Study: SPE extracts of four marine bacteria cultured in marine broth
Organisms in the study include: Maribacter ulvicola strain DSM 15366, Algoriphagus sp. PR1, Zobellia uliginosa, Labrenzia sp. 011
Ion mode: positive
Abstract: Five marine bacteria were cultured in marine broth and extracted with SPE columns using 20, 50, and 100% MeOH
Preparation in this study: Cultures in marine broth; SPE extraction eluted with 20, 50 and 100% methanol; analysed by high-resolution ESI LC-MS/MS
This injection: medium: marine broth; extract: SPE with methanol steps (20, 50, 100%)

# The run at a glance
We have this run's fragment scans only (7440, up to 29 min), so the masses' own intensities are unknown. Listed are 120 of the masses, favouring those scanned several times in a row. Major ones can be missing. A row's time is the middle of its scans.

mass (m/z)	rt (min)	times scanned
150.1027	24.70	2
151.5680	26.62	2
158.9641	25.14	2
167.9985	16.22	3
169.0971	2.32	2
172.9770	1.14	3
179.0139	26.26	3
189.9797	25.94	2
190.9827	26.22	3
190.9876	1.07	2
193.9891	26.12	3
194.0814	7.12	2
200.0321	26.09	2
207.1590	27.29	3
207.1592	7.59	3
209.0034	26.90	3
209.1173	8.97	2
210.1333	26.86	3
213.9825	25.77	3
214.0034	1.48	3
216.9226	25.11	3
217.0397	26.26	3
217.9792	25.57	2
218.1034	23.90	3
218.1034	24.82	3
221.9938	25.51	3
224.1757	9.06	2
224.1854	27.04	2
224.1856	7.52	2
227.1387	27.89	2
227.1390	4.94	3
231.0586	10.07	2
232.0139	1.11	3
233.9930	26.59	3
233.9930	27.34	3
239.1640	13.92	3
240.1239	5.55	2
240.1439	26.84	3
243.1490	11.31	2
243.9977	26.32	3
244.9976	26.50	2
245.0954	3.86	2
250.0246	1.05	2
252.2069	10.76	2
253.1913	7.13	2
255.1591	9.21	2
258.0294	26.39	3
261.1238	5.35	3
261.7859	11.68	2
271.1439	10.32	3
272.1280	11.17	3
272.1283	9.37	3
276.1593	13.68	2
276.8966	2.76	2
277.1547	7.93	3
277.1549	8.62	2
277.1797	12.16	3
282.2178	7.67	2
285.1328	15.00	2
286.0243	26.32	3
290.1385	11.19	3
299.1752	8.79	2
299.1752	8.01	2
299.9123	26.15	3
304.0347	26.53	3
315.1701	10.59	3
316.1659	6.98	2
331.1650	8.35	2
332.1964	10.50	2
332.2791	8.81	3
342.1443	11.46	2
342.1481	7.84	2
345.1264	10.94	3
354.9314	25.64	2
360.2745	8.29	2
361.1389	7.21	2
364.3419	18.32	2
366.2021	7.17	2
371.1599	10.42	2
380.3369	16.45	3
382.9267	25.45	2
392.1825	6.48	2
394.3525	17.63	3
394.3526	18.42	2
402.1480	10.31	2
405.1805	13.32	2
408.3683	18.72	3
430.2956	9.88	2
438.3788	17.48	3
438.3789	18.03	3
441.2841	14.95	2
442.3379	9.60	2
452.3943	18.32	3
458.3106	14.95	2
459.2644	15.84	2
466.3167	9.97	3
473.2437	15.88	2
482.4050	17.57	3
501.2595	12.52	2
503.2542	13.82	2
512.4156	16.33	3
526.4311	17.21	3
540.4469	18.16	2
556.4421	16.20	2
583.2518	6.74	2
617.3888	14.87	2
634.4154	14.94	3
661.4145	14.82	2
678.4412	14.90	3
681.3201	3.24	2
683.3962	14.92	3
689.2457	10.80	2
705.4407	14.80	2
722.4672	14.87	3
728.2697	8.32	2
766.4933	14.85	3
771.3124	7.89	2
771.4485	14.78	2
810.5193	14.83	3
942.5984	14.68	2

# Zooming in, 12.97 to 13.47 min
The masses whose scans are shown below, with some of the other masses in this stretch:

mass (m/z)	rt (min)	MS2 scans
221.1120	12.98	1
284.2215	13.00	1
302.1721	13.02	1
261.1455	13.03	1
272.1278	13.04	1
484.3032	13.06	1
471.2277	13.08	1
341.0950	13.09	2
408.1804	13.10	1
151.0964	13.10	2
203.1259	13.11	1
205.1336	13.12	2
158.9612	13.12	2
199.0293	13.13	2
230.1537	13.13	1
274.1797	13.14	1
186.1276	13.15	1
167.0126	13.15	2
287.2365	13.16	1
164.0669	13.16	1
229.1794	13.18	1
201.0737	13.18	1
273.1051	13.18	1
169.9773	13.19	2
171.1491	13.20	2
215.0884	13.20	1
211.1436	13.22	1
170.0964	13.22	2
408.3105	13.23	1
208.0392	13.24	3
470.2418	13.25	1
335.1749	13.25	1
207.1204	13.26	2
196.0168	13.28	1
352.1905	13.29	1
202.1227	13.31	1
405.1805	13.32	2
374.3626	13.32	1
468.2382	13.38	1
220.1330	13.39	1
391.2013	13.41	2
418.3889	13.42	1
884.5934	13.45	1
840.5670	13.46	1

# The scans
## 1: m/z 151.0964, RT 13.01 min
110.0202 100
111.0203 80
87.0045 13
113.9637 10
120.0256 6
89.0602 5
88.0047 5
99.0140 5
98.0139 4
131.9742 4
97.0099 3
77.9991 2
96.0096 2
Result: Tentative composition C6H15O4+. Much of the strong signal is not assigned to this ion.

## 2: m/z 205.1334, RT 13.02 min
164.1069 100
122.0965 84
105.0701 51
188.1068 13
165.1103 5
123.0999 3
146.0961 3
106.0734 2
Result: The ion is C12H17N2O+.
Peak assignments: 188.1068 = C12H14NO+ (loss of NH3); 164.1069 = C10H14NO+ (loss of C2H3N); 122.0965 = C8H12N+ (loss of C4H5NO); 105.0701 = C8H9+ (loss of C4H8N2O)

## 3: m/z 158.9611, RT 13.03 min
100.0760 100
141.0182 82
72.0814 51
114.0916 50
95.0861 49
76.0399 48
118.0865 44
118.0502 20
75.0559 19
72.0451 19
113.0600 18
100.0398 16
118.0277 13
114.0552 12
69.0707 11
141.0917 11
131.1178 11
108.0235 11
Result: Unassigned.

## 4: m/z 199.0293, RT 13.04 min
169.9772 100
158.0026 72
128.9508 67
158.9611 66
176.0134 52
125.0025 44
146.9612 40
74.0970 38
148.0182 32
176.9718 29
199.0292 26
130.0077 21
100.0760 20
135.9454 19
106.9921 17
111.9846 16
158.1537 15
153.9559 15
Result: Probably not a sample metabolite as such: iron adduct ion, FeC7H13NO2+.

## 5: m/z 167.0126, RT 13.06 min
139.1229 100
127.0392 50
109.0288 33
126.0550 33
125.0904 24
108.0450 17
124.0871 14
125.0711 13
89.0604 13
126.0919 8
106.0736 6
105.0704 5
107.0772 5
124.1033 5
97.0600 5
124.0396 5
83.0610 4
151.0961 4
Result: No confident match or formula.

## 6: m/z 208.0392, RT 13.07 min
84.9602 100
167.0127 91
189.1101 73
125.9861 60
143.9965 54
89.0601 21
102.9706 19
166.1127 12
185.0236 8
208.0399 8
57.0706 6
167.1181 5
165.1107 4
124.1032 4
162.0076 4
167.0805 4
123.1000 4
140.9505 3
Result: Probably not a sample metabolite as such: calcium adduct ion, CaC7H10N3O2+.

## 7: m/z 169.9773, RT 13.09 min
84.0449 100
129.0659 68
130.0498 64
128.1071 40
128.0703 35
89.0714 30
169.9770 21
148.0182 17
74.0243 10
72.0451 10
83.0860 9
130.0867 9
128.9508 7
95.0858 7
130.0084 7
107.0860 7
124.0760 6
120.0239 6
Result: Fragments with one fitting formula: 74.0243 C2H4NO2+.

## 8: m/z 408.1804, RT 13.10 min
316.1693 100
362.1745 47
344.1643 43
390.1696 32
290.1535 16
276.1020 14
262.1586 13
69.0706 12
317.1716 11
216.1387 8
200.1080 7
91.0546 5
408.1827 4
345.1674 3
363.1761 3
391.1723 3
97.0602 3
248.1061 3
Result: Tentative composition C24H26NO5+.
Peak assignments: 408.1827 = precursor; 390.1696 = C24H24NO4+ (loss of H2O); 362.1745 = C23H24NO3+ (loss of CH2O2); 344.1643 = C23H22NO2+ (loss of CH2O2 + H2O); 316.1693 = C22H22NO+ (loss of C2H4O4); 290.1535 = C20H20NO+ (loss of C4H6O4); 276.1020 = C18H14NO2+ (loss of C6H12O3); 262.1586 = C19H20N+ (loss of C5H6O5); 216.1387 = C14H18NO+ (loss of C10H8O4); 200.1080 = C13H14NO+; 91.0546 = C7H7+; 69.0706 = C5H9+

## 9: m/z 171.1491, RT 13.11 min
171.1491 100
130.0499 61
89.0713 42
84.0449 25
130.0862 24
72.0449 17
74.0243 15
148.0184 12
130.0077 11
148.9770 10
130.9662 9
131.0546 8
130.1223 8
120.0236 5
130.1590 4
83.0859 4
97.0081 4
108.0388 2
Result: C9H19N2O+; most likely C9H18N2O as [M+H]+. No structure assigned.

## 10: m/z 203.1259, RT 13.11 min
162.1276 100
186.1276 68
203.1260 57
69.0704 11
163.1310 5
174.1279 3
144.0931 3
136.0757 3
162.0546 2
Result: Unknown.

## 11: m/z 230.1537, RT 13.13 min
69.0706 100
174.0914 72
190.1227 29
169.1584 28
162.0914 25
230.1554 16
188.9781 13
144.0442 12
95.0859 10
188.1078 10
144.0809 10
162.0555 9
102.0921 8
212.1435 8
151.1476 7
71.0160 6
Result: C15H20NO+; most likely C15H19NO as [M+H]+. No structure assigned. Likely class: Indoles and derivatives.
Peak assignments: 230.1554 = precursor; 212.1435 = C15H18N+ (loss of H2O); 190.1227 = C12H16NO+ (loss of C3H4); 188.1078 = C12H14NO+ (loss of C3H6); 174.0914 = C11H12NO+ (loss of C4H8); 162.0914 = C10H12NO+ (loss of C5H8); 144.0809 = C10H10N+ (loss of C5H10O); 144.0442 = C9H6NO+ (loss of C6H14); 102.0921 = C5H12NO+ (loss of C10H8); 95.0859 = C7H11+ (loss of C8H9NO); 69.0706 = C5H9+ (loss of C10H11NO)
Chance of each structure for C15H19NO [M+H]+: 6-prenyltryptophol, CC(C)=CCc1ccc2c(CCO)c[nH]c2c1 (0.19); 5-Prenyltryptophol, CC(C)=CCc1ccc2[nH]cc(CCO)c2c1 (0.15); CC(C)=CCOCCc1c[nH]c2ccccc12 (in silico) (0.05); 2-[4-(3-methylbut-2-enyl)-1H-indol-3-yl]ethanol, CC(C)=CCc1cccc2[nH]cc(CCO)c12 (0.04); none of these (0.57)

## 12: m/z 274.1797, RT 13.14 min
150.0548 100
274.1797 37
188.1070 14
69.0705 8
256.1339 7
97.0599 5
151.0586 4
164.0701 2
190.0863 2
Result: C17H24NO2+; most likely C17H23NO2 as [M+H]+. No structure assigned.
Peak assignments: 274.1797 = precursor; 188.1070 = C12H14NO+ (loss of C5H10O); 150.0548 = C8H8NO2+ (loss of C9H16); 69.0705 = C5H9+
Chance of each structure for C17H23NO2 [M+H]+: 7-Hydroxylbenzastatin J, CC(C)=CCCC(C)=CCc1cc(C(=O)O)ccc1N (0.20); none of these (0.80)

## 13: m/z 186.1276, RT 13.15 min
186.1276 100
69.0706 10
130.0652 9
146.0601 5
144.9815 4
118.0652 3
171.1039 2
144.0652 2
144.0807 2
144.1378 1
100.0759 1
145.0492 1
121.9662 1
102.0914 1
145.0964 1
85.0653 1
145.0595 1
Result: C13H16N+; most likely C13H15N as [M+H]+. No structure assigned.
Peak assignments: 186.1276 = precursor; 171.1039 = C12H13N+•; 144.0807 = C10H10N+ (loss of C3H6); 130.0652 = C9H8N+ (loss of C4H8); 118.0652 = C8H8N+ (loss of C5H8); 69.0706 = C5H9+ (loss of C8H7N)
Chance of each structure for C13H15N [M+H]+: 3-prenylindole, CC(C)=CCc1c[nH]c2ccccc12 (0.12); none of these (0.88)

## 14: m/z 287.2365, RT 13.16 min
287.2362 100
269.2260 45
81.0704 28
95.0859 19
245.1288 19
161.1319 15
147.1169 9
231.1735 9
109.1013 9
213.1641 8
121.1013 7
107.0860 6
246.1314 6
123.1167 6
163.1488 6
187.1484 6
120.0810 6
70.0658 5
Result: Mass differences fit H2O to 269.2260, C4H8 to 231.1735. Fragments with one fitting formula: 163.1488 C12H19+, 161.1319 C12H17+, 147.1169 C11H15+, 123.1167 C9H15+, 121.1013 C9H13+, 109.1013 C8H13+, 107.0860 C8H11+, 95.0859 C7H11+, 81.0704 C6H9+, 70.0658 C4H8N+.

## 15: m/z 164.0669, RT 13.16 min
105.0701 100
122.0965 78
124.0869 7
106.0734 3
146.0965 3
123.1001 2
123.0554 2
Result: Fragments with one fitting formula: 105.0701 C8H9+.

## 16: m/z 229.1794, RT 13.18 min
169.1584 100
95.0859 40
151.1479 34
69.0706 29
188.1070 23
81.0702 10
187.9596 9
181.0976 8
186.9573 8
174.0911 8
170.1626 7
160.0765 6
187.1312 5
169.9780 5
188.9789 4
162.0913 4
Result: C13H25O3+; most likely C13H24O3 as [M+H]+. No structure assigned.
Peak assignments: 169.1584 = C11H21O+ (loss of C2H4O2); 151.1479 = C11H19+ (loss of C2H6O3); 95.0859 = C7H11+ (loss of C6H14O3); 81.0702 = C6H9+ (loss of C7H16O3); 69.0706 = C5H9+ (loss of C8H16O3)
Chance of each structure for C13H24O3 [M+H]+: 2-acetoxy-5-undecanone, CCCCCCC(=O)CCC(C)OC(C)=O (0.13); 2-oxoundecyl acetate, CCCCCCCCCC(=O)COC(C)=O (0.08); 8-oxoundecan-2-yl acetate, CCCC(=O)CCCCCC(C)OC(C)=O (0.06); none of these (0.73)

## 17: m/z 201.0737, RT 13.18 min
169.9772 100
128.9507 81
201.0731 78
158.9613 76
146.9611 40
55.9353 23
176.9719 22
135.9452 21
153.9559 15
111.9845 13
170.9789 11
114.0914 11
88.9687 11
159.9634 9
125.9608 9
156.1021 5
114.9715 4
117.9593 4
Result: Reads as inorganic or metal-containing ion.

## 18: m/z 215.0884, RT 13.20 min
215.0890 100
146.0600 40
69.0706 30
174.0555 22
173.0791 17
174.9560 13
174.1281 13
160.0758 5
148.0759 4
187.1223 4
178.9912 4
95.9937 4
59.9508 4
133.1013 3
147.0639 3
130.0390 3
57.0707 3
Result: Fragments with one fitting formula: 69.0706 C5H9+, 57.0707 C4H9+.

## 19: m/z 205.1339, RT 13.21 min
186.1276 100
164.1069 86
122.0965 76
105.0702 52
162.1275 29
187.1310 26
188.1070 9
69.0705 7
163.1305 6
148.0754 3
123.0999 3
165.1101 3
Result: The ion is C12H17N2O+.
Peak assignments: 188.1070 = C12H14NO+ (loss of NH3); 164.1069 = C10H14NO+ (loss of C2H3N); 162.1275 = C11H16N+ (loss of HNCO); 122.0965 = C8H12N+ (loss of C4H5NO); 105.0702 = C8H9+ (loss of C4H8N2O); 69.0705 = C5H9+ (loss of C7H8N2O)

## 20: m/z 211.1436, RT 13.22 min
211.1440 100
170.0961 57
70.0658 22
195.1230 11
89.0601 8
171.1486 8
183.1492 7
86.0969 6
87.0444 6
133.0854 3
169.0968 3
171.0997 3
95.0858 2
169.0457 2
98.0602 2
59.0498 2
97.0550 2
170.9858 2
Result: The ion is C11H19N2O2+.

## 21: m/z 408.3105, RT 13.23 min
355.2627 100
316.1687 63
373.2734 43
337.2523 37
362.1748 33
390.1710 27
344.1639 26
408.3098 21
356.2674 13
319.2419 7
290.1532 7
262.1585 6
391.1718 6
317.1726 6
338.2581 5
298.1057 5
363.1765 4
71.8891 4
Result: C24H42NO4+; most likely C24H38O4 as [M+NH4]+. No structure assigned. Likely class: Steroids and steroid derivatives.
Peak assignments: 408.3098 = precursor; 373.2734 = C24H37O3+ (loss of H2O + NH3); 355.2627 = C24H35O2+ (loss of 2 H2O + NH3); 337.2523 = C24H33O+; 319.2419 = C24H31+

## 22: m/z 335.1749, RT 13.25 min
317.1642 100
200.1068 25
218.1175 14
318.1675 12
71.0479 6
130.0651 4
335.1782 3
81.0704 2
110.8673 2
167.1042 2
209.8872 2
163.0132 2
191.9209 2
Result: C21H23N2O2+; most likely C21H22N2O2 as [M+H]+. No structure assigned.
Peak assignments: 335.1782 = precursor; 317.1642 = C21H21N2O+ (loss of H2O); 218.1175 = C13H16NO2+ (loss of C8H7N); 200.1068 = C13H14NO+ (loss of C8H9NO); 130.0651 = C9H8N+

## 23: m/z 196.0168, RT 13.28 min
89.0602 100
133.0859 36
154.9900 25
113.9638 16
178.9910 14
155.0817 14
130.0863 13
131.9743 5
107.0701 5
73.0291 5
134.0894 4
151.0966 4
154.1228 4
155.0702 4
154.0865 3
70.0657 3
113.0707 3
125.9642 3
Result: Mass differences fit NH3 to 178.9910.

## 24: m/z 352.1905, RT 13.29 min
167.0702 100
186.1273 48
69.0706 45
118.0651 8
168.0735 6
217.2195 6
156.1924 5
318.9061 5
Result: Tentative composition C22H26NO3+.
Peak assignments: 186.1273 = C13H16N+ (loss of C9H10O3); 167.0702 = C9H11O3+ (loss of C13H15N); 118.0651 = C8H8N+; 69.0706 = C5H9+

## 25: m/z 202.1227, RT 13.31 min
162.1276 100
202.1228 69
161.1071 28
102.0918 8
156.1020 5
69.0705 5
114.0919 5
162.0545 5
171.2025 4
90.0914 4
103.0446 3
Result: Tentative composition C13H16NO+.
Peak assignments: 202.1228 = precursor; 114.0919 = C6H12NO+ (loss of C7H4); 102.0918 = C5H12NO+ (loss of C8H4); 69.0705 = C5H9+ (loss of C8H7NO)

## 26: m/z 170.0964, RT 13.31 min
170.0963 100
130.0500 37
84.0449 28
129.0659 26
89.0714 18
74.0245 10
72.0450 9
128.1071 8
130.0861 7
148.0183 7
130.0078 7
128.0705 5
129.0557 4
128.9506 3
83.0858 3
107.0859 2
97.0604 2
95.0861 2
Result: Tentative composition C12H12N+. Much of the strong signal is not assigned to this ion.

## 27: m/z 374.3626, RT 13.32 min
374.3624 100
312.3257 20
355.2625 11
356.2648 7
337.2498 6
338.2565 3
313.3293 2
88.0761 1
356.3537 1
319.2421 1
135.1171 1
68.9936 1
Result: Tentative composition C22H48NO3+.

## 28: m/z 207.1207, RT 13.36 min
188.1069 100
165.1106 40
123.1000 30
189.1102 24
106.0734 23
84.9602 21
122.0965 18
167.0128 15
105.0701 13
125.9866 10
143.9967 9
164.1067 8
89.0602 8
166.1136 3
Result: Mass differences fit C2H2O to 165.1106. Fragments with one fitting formula: 105.0701 C8H9+.

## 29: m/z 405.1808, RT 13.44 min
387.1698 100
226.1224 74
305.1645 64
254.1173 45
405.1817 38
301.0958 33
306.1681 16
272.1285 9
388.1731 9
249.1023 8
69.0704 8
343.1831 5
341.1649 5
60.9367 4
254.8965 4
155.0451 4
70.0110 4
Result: Tentative composition C24H25N2O4+.
Peak assignments: 405.1817 = precursor; 387.1698 = C24H23N2O3+ (loss of H2O); 341.1649 = C23H21N2O+ (loss of CH2O2 + H2O); 305.1645 = C20H21N2O+ (loss of C4H4O3); 301.0958 = C19H13N2O2+ (loss of C5H12O2); 272.1285 = C16H18NO3+ (loss of C8H7NO); 254.1173 = C16H16NO2+ (loss of C8H9NO2); 249.1023 = C16H13N2O+ (loss of C8H12O3); 226.1224 = C15H16NO+ (loss of C9H9NO3); 155.0451 = C6H7N2O3+; 69.0704 = C5H9+

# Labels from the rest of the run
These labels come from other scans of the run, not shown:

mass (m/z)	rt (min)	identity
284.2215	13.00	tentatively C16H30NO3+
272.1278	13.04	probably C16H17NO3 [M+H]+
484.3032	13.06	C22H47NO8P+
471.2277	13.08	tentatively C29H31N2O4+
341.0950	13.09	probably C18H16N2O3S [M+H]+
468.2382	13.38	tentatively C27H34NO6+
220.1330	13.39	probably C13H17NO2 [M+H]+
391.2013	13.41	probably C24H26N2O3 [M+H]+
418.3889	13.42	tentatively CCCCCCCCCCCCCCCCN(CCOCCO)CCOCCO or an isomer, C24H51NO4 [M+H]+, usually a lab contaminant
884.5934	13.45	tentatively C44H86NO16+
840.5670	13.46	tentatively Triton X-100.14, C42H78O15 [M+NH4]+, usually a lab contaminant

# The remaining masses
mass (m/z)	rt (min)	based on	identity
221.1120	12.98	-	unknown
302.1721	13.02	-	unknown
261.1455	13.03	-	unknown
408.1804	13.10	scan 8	tentatively C24H26NO5+
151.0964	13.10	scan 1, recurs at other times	tentatively C6H15O4+ (the spectrum may be mixed) (perhaps background, or a peak's tail)
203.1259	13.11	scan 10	unknown
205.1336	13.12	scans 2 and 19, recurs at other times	C12H17N2O+ (perhaps background, or a peak's tail)
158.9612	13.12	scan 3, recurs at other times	unknown (perhaps background, or a peak's tail)
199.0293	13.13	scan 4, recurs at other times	probably an iron adduct ion (perhaps background, or a peak's tail)
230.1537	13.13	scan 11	probably C15H19NO [M+H]+
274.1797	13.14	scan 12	probably C17H23NO2 [M+H]+
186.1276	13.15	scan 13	probably C13H15N [M+H]+
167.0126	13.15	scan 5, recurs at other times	unknown (perhaps background, or a peak's tail)
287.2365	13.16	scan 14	unknown
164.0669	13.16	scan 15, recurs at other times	unknown (perhaps background, or a peak's tail)
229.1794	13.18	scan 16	probably C13H24O3 [M+H]+
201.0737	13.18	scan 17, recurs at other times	probably an inorganic or metal-containing ion (perhaps background, or a peak's tail)
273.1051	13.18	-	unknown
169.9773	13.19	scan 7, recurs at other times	unknown (perhaps background, or a peak's tail)
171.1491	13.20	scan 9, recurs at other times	probably C9H18N2O [M+H]+ (perhaps background, or a peak's tail)
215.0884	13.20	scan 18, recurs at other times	unknown (perhaps background, or a peak's tail)
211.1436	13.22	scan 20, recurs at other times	probably C11H19N2O2+ (perhaps background, or a peak's tail)
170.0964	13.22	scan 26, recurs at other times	tentatively C12H12N+ (the spectrum may be mixed) (perhaps background, or a peak's tail)
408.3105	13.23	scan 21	probably C24H38O4 [M+NH4]+
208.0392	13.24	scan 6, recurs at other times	probably a calcium adduct ion (perhaps background, or a peak's tail)
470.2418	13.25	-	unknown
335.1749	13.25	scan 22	probably C21H22N2O2 [M+H]+
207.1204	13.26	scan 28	unknown
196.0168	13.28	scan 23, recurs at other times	unknown (perhaps background, or a peak's tail)
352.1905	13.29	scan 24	tentatively C22H26NO3+
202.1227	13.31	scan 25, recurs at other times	tentatively C13H16NO+ (perhaps background, or a peak's tail)
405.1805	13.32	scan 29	tentatively C24H25N2O4+
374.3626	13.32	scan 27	tentatively C22H48NO3+